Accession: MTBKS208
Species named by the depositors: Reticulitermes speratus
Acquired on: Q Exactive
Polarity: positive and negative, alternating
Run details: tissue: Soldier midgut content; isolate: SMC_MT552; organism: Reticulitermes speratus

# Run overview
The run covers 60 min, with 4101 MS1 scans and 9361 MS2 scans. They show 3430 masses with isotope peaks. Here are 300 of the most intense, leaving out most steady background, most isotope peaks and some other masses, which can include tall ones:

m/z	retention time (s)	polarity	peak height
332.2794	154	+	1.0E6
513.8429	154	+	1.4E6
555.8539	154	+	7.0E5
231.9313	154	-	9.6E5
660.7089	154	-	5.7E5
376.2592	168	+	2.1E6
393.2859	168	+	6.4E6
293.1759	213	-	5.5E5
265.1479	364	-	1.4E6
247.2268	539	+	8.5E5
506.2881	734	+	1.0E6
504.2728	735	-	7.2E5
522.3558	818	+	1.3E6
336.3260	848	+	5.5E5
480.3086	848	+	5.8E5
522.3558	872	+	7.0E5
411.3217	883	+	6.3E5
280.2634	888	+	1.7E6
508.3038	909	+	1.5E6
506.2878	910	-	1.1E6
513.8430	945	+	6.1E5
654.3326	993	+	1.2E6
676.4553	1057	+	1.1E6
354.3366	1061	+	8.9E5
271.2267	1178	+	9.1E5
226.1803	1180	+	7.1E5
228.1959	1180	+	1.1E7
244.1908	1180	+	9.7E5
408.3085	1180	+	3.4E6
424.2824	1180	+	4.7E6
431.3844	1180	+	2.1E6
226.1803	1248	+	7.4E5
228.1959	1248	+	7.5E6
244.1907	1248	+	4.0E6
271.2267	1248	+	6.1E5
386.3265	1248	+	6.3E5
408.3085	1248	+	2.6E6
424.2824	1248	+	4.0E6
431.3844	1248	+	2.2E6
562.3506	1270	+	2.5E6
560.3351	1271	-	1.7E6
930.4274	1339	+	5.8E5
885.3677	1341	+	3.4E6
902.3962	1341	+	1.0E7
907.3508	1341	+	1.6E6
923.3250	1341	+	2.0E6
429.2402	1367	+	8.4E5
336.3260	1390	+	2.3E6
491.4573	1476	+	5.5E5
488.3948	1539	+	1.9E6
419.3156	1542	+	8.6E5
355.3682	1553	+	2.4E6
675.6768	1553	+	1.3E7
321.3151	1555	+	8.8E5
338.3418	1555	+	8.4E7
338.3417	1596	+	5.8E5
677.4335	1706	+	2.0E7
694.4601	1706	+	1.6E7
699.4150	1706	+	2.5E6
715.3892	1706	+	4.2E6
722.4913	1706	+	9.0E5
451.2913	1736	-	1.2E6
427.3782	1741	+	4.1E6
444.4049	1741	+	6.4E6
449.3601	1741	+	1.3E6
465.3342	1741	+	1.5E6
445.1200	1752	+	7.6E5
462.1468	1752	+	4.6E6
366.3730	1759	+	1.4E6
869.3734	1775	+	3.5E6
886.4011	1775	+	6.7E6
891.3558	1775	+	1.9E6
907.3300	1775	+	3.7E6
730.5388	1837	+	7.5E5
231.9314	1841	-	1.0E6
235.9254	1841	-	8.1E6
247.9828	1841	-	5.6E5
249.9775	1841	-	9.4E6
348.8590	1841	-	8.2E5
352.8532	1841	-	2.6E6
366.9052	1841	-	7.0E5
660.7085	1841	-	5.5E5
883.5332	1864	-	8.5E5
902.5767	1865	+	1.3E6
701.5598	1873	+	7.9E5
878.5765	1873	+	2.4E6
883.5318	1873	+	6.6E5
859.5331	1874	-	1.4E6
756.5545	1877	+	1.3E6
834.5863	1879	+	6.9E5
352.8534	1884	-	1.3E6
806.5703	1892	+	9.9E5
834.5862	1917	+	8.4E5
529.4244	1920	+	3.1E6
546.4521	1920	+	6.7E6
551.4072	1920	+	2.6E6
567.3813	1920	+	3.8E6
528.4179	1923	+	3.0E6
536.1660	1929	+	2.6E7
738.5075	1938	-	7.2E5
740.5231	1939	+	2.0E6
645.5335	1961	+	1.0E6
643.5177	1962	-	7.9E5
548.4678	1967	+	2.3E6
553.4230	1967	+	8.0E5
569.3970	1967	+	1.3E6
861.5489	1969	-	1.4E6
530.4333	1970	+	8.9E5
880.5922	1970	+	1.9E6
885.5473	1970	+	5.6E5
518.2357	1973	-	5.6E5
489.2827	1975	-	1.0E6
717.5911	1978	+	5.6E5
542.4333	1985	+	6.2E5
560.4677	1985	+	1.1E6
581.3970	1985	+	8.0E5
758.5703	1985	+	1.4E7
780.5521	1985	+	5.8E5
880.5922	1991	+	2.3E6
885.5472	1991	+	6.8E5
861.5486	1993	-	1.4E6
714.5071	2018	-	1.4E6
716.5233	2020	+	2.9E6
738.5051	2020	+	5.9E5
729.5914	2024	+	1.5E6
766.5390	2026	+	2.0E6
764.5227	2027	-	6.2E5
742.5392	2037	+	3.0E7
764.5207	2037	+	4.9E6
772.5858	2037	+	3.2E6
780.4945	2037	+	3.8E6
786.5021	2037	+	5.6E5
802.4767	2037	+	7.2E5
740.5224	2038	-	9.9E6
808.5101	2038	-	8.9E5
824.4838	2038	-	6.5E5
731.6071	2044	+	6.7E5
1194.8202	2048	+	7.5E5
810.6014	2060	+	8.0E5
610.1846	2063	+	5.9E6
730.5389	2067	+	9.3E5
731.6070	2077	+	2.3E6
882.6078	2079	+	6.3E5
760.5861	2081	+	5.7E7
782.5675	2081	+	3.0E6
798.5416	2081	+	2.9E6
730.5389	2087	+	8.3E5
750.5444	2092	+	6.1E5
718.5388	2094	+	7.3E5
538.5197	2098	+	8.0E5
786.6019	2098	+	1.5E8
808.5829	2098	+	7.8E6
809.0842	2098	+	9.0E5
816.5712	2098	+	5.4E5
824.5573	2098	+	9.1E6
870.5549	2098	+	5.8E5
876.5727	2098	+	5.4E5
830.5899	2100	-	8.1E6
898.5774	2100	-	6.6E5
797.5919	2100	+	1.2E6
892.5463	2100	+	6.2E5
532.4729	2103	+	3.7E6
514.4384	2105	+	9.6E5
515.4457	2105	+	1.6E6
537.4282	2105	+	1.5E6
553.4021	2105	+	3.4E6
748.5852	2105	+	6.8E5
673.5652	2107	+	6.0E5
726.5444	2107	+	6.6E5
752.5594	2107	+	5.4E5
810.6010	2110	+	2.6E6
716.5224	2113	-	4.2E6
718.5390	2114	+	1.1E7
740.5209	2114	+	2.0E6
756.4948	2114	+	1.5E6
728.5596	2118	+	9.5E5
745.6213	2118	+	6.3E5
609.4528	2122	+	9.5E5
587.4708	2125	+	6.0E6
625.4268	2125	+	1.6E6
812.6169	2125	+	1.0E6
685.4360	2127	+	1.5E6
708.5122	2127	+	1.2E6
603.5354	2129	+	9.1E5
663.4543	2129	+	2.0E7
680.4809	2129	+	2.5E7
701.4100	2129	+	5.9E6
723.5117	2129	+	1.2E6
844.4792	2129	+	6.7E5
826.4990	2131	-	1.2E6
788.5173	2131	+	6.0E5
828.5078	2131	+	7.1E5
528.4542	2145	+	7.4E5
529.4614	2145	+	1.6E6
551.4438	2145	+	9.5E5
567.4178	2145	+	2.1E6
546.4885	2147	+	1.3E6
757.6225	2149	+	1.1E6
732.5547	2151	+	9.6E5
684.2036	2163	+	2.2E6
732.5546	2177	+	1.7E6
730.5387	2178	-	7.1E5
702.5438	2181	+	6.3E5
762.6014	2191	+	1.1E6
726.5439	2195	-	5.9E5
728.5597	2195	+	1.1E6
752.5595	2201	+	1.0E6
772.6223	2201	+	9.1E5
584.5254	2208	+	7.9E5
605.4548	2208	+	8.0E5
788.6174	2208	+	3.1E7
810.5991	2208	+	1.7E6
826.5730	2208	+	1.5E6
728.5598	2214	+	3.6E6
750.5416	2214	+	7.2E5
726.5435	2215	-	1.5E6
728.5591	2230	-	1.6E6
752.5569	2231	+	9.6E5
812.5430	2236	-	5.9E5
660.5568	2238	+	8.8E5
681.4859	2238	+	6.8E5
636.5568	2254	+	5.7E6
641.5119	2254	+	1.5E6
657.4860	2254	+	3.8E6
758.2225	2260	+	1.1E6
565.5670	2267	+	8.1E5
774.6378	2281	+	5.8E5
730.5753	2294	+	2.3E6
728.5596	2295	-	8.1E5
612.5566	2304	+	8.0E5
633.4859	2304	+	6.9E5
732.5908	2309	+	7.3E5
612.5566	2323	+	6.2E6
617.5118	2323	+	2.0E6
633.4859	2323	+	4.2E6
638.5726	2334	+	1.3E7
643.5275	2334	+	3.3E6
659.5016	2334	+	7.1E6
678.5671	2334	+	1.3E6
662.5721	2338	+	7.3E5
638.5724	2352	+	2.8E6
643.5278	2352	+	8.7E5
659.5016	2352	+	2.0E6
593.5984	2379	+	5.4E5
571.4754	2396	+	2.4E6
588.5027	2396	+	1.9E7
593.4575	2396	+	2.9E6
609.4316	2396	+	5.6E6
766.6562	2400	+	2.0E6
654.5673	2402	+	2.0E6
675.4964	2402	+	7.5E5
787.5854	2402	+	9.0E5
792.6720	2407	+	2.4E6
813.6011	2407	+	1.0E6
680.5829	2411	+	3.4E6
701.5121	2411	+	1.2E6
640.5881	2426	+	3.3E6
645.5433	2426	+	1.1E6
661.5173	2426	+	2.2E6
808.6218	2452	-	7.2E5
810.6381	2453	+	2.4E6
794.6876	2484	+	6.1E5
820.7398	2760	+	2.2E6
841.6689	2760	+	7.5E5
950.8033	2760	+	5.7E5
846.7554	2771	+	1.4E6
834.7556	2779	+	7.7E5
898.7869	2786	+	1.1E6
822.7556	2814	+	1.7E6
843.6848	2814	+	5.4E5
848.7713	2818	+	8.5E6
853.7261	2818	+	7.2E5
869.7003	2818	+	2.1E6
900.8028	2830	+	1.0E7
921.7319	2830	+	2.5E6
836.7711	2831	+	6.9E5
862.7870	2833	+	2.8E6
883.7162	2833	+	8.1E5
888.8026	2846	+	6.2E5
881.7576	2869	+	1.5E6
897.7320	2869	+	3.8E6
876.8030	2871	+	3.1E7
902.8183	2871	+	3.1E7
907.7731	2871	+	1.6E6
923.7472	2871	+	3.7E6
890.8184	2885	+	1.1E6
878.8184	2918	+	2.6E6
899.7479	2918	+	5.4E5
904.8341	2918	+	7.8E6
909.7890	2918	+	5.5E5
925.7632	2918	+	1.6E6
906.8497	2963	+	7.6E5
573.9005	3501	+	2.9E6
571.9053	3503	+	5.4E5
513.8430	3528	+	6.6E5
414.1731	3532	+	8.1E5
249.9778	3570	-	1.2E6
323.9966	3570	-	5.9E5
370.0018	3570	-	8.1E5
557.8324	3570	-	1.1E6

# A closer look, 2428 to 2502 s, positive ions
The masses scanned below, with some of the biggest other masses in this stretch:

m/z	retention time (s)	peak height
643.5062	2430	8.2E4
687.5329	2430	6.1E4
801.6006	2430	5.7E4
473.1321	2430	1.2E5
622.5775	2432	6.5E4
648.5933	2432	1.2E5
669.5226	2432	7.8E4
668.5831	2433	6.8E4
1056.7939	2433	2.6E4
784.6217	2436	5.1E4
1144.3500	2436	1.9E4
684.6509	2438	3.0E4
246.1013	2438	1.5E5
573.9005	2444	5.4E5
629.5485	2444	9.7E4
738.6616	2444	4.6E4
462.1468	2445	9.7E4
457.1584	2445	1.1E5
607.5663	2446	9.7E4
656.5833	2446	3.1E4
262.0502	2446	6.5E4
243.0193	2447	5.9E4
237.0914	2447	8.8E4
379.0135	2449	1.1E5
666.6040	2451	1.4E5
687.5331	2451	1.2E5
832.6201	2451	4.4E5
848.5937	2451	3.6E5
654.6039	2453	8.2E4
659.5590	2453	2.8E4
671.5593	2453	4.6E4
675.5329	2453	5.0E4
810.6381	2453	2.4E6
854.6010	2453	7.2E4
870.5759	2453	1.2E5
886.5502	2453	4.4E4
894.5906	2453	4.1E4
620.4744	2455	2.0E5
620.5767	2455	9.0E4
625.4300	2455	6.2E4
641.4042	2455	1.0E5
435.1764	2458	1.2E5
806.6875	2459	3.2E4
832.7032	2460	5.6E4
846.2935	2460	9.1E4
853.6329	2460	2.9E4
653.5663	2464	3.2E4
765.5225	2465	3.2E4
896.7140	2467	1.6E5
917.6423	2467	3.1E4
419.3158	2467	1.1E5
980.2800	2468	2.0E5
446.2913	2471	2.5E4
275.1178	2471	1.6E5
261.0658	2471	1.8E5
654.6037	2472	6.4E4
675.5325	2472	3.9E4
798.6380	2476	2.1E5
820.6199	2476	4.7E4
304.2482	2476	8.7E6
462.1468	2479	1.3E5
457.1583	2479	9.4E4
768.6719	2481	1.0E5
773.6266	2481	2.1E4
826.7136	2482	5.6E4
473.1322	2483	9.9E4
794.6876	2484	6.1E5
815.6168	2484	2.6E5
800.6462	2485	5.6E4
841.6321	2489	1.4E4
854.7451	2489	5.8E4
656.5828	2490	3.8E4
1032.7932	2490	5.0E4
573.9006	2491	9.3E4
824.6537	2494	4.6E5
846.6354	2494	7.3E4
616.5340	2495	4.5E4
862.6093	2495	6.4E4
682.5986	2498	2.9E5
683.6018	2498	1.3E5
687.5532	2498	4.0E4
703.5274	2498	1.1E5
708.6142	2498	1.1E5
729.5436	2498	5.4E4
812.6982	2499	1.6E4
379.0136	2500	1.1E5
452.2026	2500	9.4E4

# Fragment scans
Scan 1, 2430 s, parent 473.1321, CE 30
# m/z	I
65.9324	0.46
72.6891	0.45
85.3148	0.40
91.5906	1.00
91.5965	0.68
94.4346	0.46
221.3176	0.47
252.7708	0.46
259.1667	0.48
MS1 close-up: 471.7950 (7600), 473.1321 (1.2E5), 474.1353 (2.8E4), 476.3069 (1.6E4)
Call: Ion formula C21H26KN2O8+; adduct and structure open. This ion alone may not settle the call. Some main peaks are unassigned, so the spectrum may be mixed.

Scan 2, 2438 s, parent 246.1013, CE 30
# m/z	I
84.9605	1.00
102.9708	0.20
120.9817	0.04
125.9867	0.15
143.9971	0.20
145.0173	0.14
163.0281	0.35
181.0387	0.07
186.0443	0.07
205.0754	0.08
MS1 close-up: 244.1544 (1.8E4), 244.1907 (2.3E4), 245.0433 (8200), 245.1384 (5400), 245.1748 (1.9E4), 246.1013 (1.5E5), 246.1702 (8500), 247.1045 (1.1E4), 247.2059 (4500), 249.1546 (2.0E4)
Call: Reads as calcium adduct ion (CaC9H20NO4+). Confidence 0.85.

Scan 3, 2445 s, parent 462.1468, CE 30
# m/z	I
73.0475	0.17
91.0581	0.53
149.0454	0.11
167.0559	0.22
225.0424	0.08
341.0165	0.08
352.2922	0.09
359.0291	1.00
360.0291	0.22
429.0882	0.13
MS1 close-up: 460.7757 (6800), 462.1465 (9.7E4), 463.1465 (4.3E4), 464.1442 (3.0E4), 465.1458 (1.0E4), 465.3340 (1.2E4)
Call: Reads as siloxane background ion. Confidence 0.95.

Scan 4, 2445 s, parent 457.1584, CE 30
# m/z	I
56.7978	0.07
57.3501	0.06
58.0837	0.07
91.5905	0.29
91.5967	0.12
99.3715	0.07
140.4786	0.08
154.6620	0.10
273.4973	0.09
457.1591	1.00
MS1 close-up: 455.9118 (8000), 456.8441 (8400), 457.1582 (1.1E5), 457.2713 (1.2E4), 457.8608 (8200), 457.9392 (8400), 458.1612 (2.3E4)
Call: Ion formula C21H26N2NaO8+; adduct and structure open. This ion alone may not settle the call.

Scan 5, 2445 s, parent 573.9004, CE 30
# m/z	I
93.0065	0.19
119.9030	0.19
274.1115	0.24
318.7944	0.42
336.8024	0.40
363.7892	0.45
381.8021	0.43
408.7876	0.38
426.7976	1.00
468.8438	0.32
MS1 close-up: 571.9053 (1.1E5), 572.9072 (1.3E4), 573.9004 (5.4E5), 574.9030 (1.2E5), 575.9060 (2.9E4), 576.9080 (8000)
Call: Reads as inorganic or metal-containing ion. Confidence 0.80.

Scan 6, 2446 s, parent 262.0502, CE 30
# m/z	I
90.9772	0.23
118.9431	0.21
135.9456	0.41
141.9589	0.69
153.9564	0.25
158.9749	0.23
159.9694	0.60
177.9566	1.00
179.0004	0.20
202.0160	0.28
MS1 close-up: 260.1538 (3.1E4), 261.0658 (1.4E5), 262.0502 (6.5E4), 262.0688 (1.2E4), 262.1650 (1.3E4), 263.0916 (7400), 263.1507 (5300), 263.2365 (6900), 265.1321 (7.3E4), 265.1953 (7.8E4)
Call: Reads as inorganic or metal-containing ion. Confidence 0.80.

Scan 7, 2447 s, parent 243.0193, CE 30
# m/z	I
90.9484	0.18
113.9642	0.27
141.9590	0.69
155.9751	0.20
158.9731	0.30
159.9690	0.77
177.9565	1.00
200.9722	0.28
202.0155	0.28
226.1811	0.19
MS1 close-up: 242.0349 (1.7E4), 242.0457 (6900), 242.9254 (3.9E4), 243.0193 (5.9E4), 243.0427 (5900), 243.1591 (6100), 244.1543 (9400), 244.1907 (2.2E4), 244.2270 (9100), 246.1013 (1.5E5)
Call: Reads as inorganic or metal-containing ion. Confidence 0.80.

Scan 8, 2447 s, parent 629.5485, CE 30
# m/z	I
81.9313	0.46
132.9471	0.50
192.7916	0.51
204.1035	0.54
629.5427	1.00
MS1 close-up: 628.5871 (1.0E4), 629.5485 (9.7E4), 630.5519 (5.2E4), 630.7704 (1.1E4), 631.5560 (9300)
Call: Reads as inorganic or metal-containing ion. Confidence 0.65.

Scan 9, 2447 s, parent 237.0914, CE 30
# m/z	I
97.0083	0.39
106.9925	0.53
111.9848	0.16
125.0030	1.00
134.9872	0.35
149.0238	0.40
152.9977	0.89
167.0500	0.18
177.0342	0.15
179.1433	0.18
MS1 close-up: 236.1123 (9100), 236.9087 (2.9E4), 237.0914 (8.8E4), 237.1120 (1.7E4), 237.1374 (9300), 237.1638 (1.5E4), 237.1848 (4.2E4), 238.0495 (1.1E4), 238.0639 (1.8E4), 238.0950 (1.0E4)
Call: No confident match or formula. The spectrum may be mixed.

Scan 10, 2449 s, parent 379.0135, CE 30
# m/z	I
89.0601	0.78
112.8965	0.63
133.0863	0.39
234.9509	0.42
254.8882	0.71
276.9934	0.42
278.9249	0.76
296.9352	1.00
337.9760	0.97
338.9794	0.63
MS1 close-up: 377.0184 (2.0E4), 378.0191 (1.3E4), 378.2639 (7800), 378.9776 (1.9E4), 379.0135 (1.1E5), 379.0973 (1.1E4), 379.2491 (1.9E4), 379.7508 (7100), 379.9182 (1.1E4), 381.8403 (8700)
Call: Reads as inorganic or metal-containing ion. Confidence 0.80.

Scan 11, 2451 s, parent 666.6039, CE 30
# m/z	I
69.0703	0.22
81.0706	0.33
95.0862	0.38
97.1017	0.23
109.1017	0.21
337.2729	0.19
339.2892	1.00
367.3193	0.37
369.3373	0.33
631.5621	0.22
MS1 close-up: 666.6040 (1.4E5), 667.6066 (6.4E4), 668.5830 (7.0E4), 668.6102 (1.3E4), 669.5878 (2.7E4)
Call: Ion formula C41H80NO5+; adduct and structure open. This scan alone may not settle the call.

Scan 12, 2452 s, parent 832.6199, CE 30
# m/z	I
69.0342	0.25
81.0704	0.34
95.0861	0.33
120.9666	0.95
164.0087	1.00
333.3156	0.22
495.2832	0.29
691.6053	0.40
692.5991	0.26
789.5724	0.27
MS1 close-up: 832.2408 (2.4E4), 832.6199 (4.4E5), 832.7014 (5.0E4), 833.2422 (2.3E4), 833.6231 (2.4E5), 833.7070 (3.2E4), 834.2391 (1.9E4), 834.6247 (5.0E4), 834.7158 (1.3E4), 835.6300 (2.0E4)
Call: Tentatively the lipid PE O-42:4 (C47H88NO7P, [M+Na]+). This ion alone may not settle the call. Confidence 0.51.
Peak assignments:
69.0342: C4H5O+
81.0704: C6H9+
95.0861: C7H11+
164.0087: C2H8NNaO4P+
333.3156: C23H41O+
691.6053: C43H82NO3P+•

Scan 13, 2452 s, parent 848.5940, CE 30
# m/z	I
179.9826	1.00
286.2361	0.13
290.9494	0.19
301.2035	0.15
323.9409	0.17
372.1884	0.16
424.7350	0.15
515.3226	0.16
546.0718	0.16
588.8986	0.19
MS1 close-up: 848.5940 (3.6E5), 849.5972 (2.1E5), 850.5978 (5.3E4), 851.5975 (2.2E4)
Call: Comes out with scan 12, and the two masses fit one molecule, C47H88NO7P, as [M+Na]+ there and [M+K]+ here. That would make the ion C47H88KNO7P+.

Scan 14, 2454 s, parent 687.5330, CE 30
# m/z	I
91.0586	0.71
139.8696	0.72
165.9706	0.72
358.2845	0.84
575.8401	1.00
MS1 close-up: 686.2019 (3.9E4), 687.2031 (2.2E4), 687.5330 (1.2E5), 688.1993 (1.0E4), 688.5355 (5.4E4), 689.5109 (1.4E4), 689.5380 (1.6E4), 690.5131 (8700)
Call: Elutes with scan 11, and the two masses fit one molecule, C41H76O5, as [M+NH4]+ there and [M+K]+ here. Going by this scan only: Reads as inorganic or metal-containing ion. Confidence 0.65.

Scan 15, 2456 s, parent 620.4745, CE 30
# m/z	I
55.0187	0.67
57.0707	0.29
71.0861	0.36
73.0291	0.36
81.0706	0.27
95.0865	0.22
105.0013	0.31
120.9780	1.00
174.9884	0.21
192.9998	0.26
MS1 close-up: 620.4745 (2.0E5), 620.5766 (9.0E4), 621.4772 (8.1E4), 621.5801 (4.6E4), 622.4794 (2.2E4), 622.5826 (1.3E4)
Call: No annotation.

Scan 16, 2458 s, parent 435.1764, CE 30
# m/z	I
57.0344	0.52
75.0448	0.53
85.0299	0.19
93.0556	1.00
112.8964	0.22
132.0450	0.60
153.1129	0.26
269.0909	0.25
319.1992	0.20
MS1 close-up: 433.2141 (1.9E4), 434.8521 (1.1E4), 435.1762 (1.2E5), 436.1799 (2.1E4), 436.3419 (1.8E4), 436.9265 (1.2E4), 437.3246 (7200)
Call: Ion formula probably C21H27N2O8+. Confidence 0.63.
Peak assignments:
57.0344: C3H5O+
75.0448: C3H7O2+
93.0556: C3H9O3+
132.0450: C8H6NO+
269.0909: C12H15NO6+•
Candidates for C21H26N2O8 [M+H]+, with the chance of each:
O=C(Nc1ccc(Cc2ccc(NC(=O)OCC(O)CO)cc2)cc1)OCC(O)CO (in silico) 0.18
something else 0.82

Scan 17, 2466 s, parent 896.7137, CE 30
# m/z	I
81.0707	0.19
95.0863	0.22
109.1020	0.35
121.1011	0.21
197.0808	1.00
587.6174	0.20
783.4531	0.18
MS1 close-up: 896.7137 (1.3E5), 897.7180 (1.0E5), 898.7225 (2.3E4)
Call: Not annotated.

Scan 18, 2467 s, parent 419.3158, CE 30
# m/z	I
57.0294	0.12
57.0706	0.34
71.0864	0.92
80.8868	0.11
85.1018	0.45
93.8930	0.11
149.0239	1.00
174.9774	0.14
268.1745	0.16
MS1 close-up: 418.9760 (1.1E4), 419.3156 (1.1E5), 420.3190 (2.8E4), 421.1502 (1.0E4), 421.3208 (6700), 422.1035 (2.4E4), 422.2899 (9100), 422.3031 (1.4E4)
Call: C26H43O4+; most likely C26H42O4 as [M+H]+. No structure assigned. Confidence 0.96. Class: Benzene and substituted derivatives.
Peak assignments:
57.0706: C4H9+
71.0864: C5H11+
85.1018: C6H13+
149.0239: C8H5O3+

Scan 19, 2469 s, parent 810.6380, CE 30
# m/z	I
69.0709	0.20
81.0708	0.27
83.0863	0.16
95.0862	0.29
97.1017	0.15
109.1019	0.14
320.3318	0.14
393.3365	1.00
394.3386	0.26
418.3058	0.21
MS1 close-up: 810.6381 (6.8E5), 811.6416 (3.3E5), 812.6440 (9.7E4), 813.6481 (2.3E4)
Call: This mass peaks at the same time as that of scan 12, and the two masses fit one molecule, C47H88NO7P, as [M+Na]+ there and [M+H]+ here. So this ion is probably C47H89NO7P+.
Peak assignments:
69.0709: C5H9+
81.0708: C6H9+
83.0863: C6H11+
95.0862: C7H11+
97.1017: C7H13+
109.1019: C8H13+
320.3318: C22H42N+
393.3365: C25H45O3+

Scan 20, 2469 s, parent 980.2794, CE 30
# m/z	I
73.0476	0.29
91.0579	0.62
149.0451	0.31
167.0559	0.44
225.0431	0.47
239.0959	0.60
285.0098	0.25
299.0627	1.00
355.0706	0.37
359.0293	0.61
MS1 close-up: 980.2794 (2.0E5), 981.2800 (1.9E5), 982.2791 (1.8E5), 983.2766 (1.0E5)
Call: Reads as siloxane background ion. Confidence 0.95.

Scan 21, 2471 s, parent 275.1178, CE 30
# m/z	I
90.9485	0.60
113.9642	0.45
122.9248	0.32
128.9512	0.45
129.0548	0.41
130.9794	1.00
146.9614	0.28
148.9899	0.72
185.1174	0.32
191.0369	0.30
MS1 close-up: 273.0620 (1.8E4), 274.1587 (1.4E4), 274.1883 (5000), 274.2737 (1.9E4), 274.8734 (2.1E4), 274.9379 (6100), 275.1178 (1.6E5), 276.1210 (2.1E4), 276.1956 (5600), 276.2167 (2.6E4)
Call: Reads as iron adduct ion (FeC11H25NO3+). Confidence 0.91.

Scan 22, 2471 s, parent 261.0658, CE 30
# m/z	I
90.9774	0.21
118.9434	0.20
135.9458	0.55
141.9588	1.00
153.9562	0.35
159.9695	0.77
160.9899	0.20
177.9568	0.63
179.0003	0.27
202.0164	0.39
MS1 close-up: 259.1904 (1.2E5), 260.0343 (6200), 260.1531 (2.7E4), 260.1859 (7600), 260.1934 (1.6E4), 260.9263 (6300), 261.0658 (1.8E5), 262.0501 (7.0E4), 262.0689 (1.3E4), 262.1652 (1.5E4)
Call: Reads as iron adduct ion (FeC9H19NO4+). Confidence 0.83.

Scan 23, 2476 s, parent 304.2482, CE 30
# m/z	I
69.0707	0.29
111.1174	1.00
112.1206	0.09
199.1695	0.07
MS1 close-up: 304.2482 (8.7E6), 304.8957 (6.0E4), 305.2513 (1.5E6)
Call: Likely 2,2,4-Trimethyl-1,3-pentadienol diisobutyrate, CC(C)C(=O)OCC(C)(C)C(OC(=O)C(C)C)C(C)C (C16H30O4, [M+NH4]+). Confidence 0.87. Class: Carboxylic acids and derivatives.
Peak assignments:
69.0707: C5H9+
111.1174: C8H15+ loss of C8H19NO4
199.1695: C12H23O2+ loss of C4H11NO2
Candidates for C16H30O4 [M+NH4]+, with the chance of each:
2,2,4-Trimethyl-1,3-pentadienol diisobutyrate, CC(C)C(=O)OCC(C)(C)C(OC(=O)C(C)C)C(C)C 0.87
(3-butanoyloxy-2,2,4-trimethylpentyl) butanoate, CCCC(=O)OCC(C)(C)C(OC(=O)CCC)C(C)C 0.04
something else 0.09

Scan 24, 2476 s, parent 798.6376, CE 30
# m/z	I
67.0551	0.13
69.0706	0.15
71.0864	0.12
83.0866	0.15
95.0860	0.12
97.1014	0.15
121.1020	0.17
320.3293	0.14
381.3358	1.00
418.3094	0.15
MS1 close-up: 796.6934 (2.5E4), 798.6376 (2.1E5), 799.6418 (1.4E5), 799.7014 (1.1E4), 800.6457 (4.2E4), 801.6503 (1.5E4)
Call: Ion formula probably C46H89NO7P+.

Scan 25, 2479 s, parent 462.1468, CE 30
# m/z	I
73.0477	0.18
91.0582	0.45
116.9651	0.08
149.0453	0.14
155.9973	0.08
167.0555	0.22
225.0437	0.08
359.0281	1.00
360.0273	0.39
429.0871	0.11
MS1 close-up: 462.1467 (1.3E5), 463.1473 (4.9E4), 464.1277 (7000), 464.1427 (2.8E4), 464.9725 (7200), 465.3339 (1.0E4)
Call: Reads as siloxane background ion. Confidence 0.95.

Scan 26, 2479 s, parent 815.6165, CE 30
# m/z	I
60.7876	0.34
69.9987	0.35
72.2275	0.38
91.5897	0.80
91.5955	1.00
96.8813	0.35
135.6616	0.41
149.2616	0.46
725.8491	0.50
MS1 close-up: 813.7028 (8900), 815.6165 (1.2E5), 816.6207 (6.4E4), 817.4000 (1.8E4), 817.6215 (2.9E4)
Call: Ion formula C48H88KO7+; adduct and structure open. This ion alone may not settle the call. Some main peaks are unassigned, so the spectrum may be mixed.

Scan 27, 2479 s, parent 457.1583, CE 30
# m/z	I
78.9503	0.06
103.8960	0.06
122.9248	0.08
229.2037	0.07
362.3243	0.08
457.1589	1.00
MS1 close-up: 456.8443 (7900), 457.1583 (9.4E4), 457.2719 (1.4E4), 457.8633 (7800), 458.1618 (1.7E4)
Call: Ion formula C21H26N2NaO8+; adduct and structure open. This ion alone may not settle the call.

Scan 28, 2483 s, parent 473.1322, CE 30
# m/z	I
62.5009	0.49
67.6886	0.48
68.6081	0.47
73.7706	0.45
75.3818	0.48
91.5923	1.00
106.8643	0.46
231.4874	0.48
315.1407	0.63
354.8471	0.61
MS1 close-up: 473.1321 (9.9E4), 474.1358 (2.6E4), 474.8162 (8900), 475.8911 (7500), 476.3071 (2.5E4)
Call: Ion formula C21H26KN2O8+; adduct and structure open. This ion alone may not settle the call. Some main peaks are unassigned, so the spectrum may be mixed.

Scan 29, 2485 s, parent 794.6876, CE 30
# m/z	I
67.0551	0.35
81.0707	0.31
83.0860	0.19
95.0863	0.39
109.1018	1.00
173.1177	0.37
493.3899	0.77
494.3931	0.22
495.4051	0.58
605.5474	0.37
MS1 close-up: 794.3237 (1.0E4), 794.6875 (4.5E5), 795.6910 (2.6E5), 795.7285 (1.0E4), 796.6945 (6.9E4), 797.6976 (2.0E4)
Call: Ion formula probably C48H92NO7+.
Peak assignments:
67.0551: C5H7+
81.0707: C6H9+
83.0860: C6H11+
95.0863: C7H11+
109.1018: C8H13+
173.1177: C9H17O3+
493.3899: C30H53O5+
495.4051: C30H55O5+

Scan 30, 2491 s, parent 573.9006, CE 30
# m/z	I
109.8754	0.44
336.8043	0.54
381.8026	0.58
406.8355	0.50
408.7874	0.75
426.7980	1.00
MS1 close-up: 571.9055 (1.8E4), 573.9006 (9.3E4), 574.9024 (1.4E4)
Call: Reads as inorganic or metal-containing ion. Confidence 0.80.

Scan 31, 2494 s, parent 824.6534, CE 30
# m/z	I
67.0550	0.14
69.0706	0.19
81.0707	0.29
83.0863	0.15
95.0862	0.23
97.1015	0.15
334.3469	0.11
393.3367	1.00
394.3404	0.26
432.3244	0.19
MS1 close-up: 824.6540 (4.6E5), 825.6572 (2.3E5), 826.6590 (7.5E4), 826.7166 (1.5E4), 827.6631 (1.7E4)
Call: Unassigned.

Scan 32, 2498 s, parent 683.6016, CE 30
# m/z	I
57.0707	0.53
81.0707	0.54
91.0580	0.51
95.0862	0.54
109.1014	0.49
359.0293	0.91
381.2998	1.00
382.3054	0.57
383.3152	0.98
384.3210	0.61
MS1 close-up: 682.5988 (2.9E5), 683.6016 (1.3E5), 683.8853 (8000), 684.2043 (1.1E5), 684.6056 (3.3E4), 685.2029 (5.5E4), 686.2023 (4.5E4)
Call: Ion formula C41H80NO6+; adduct and structure open. What was isolated is the M+1 isotope of that ion.

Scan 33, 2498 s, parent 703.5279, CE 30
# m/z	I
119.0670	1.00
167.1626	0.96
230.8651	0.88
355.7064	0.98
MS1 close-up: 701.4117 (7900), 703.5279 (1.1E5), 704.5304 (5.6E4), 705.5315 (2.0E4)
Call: Ion formula C41H76KO6+; adduct and structure open. This ion alone may not settle the call. Some main peaks are unassigned, so the spectrum may be mixed.

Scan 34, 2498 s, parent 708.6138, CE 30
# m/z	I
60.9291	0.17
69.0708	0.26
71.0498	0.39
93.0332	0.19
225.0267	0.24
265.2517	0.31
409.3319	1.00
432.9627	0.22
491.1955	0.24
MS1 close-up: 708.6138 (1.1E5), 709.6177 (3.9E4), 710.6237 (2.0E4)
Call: Ion formula probably C43H82NO6+. Confidence 0.60.
Peak assignments:
69.0708: C5H9+
71.0498: C4H7O+
93.0332: C6H5O+
409.3319: C25H45O4+

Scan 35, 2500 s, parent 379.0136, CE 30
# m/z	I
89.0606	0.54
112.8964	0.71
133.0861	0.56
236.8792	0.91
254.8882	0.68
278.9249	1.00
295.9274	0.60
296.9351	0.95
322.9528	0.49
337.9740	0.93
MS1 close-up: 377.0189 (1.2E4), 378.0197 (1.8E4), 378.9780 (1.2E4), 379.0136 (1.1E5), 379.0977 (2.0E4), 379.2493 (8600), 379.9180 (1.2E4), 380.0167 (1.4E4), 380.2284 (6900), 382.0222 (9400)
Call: Reads as inorganic or metal-containing ion. Confidence 0.80.

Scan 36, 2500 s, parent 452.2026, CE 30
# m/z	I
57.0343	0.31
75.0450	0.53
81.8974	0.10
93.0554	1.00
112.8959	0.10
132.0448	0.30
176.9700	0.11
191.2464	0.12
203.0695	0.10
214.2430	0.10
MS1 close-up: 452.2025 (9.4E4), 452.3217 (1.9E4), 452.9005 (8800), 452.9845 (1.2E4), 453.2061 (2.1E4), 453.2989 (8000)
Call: C21H30N3O8+; most likely C21H26N2O8 as [M+NH4]+. No structure assigned. Confidence 0.88. Class: Benzene and substituted derivatives. This scan alone may not settle the call.
Peak assignments:
57.0343: C3H5O+
75.0450: C3H7O2+
93.0554: C3H9O3+
132.0448: C8H6NO+
203.0695: C10H9N3O2+•
Candidates for C21H26N2O8 [M+NH4]+, with the chance of each:
O=C(Nc1ccc(Cc2ccc(NC(=O)OCC(O)CO)cc2)cc1)OCC(O)CO (in silico) 0.17
O=C(Nc1ccc(Cc2ccc(NC(=O)OC(CO)CO)cc2)cc1)OC(CO)CO 0.05
something else 0.78

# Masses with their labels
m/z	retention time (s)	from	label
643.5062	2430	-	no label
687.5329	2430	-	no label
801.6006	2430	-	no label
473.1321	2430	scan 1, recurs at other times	probably C21H26KN2O8+ (the spectrum may be mixed) (perhaps background, or a peak's tail)
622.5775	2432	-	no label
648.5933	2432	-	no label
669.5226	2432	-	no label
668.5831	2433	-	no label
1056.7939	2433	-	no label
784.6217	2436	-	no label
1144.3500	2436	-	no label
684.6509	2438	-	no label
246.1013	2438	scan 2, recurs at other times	probably a calcium adduct ion (perhaps background, or a peak's tail)
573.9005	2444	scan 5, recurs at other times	probably an inorganic or metal-containing ion (perhaps background, or a peak's tail)
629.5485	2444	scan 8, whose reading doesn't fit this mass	no label
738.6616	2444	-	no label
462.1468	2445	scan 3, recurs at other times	probably a siloxane background ion (perhaps background, or a peak's tail)
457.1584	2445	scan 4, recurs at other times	probably C21H26N2NaO8+ (perhaps background, or a peak's tail)
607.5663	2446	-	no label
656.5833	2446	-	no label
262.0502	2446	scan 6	probably an inorganic or metal-containing ion
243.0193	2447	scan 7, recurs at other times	probably an inorganic or metal-containing ion (perhaps background, or a peak's tail)
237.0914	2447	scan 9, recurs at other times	no label (perhaps background, or a peak's tail)
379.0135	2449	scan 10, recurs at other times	probably an inorganic or metal-containing ion (perhaps background, or a peak's tail)
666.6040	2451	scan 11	probably C41H80NO5+, which with 671.5593 and 687.5331 fits [M+NH4]+ of C41H76O5
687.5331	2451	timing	probably [M+K]+ of the molecule that gives 666.6040 (C41H76O5)
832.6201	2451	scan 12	tentatively PE O-42:4, C47H88NO7P [M+Na]+
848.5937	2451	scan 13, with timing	probably [M+K]+ of the molecule that gives 832.6201 (tentatively PE O-42:4)
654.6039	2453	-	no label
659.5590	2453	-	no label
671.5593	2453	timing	probably [M+Na]+ of the molecule that gives 666.6040 (C41H76O5)
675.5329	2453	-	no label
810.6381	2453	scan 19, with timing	probably [M+H]+ of the molecule that gives 832.6201 (tentatively PE O-42:4)
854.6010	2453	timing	probably [M+2Na-H]+ of the molecule that gives 832.6201 (tentatively PE O-42:4)
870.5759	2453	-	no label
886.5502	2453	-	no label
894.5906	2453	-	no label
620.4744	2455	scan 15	no label
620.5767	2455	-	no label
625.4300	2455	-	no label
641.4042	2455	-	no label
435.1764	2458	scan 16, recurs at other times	tentatively C21H27N2O8+ (perhaps background, or a peak's tail)
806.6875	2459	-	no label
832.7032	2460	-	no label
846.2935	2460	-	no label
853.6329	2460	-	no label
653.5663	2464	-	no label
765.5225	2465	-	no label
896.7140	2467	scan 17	no label
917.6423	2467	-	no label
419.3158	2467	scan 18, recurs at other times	probably C26H42O4 [M+H]+ (perhaps background, or a peak's tail)
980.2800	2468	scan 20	probably a siloxane background ion
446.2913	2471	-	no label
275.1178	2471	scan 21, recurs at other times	probably an iron adduct ion (perhaps background, or a peak's tail)
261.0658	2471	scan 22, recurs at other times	probably an iron adduct ion (perhaps background, or a peak's tail)
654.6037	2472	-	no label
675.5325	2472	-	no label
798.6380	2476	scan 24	tentatively C46H89NO7P+
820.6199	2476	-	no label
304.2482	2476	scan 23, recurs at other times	likely 2,2,4-Trimethyl-1,3-pentadienol diisobutyrate, C16H30O4 [M+NH4]+, usually a lab contaminant (perhaps background, or a peak's tail)
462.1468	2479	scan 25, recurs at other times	probably a siloxane background ion (perhaps background, or a peak's tail)
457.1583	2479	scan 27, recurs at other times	probably C21H26N2NaO8+ (perhaps background, or a peak's tail)
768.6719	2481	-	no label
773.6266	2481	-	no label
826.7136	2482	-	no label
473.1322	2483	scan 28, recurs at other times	probably C21H26KN2O8+ (the spectrum may be mixed) (perhaps background, or a peak's tail)
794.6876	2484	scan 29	tentatively C48H92NO7+
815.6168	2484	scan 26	probably C48H88KO7+ (the spectrum may be mixed)
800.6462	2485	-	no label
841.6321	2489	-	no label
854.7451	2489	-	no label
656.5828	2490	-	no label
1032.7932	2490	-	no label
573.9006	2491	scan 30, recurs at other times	probably an inorganic or metal-containing ion (perhaps background, or a peak's tail)
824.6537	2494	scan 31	no label
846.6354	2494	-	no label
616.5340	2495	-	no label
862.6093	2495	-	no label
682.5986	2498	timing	probably [M+NH4]+ of the molecule that gives 703.5274 (C41H76O6)
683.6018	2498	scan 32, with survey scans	probably an isotope peak of 682.5986
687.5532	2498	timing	probably [M+Na]+ of the molecule that gives 703.5274 (C41H76O6)
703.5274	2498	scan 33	probably C41H76KO6+ (the spectrum may be mixed), which with 687.5532 and 682.5986 fits [M+K]+ of C41H76O6
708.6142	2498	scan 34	tentatively C43H82NO6+
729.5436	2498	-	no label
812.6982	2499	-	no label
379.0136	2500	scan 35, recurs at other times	probably an inorganic or metal-containing ion (perhaps background, or a peak's tail)
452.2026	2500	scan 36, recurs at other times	probably C21H26N2O8 [M+NH4]+ (perhaps background, or a peak's tail)

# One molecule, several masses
- At 2451 s, 4 masses probably come from one molecule, tentatively PE O-42:4 (C47H88NO7P): 832.6201 [M+Na]+, 810.6381 [M+H]+, 848.5937 [M+K]+ and 854.6010 [M+2Na-H]+.
- At 2451 s, 3 masses probably come from one molecule, C41H76O5: 666.6040 [M+NH4]+, 671.5593 [M+Na]+ and 687.5331 [M+K]+.
- At 2498 s, 3 masses probably come from one molecule, C41H76O6: 703.5274 [M+K]+, 687.5532 [M+Na]+ and 682.5986 [M+NH4]+.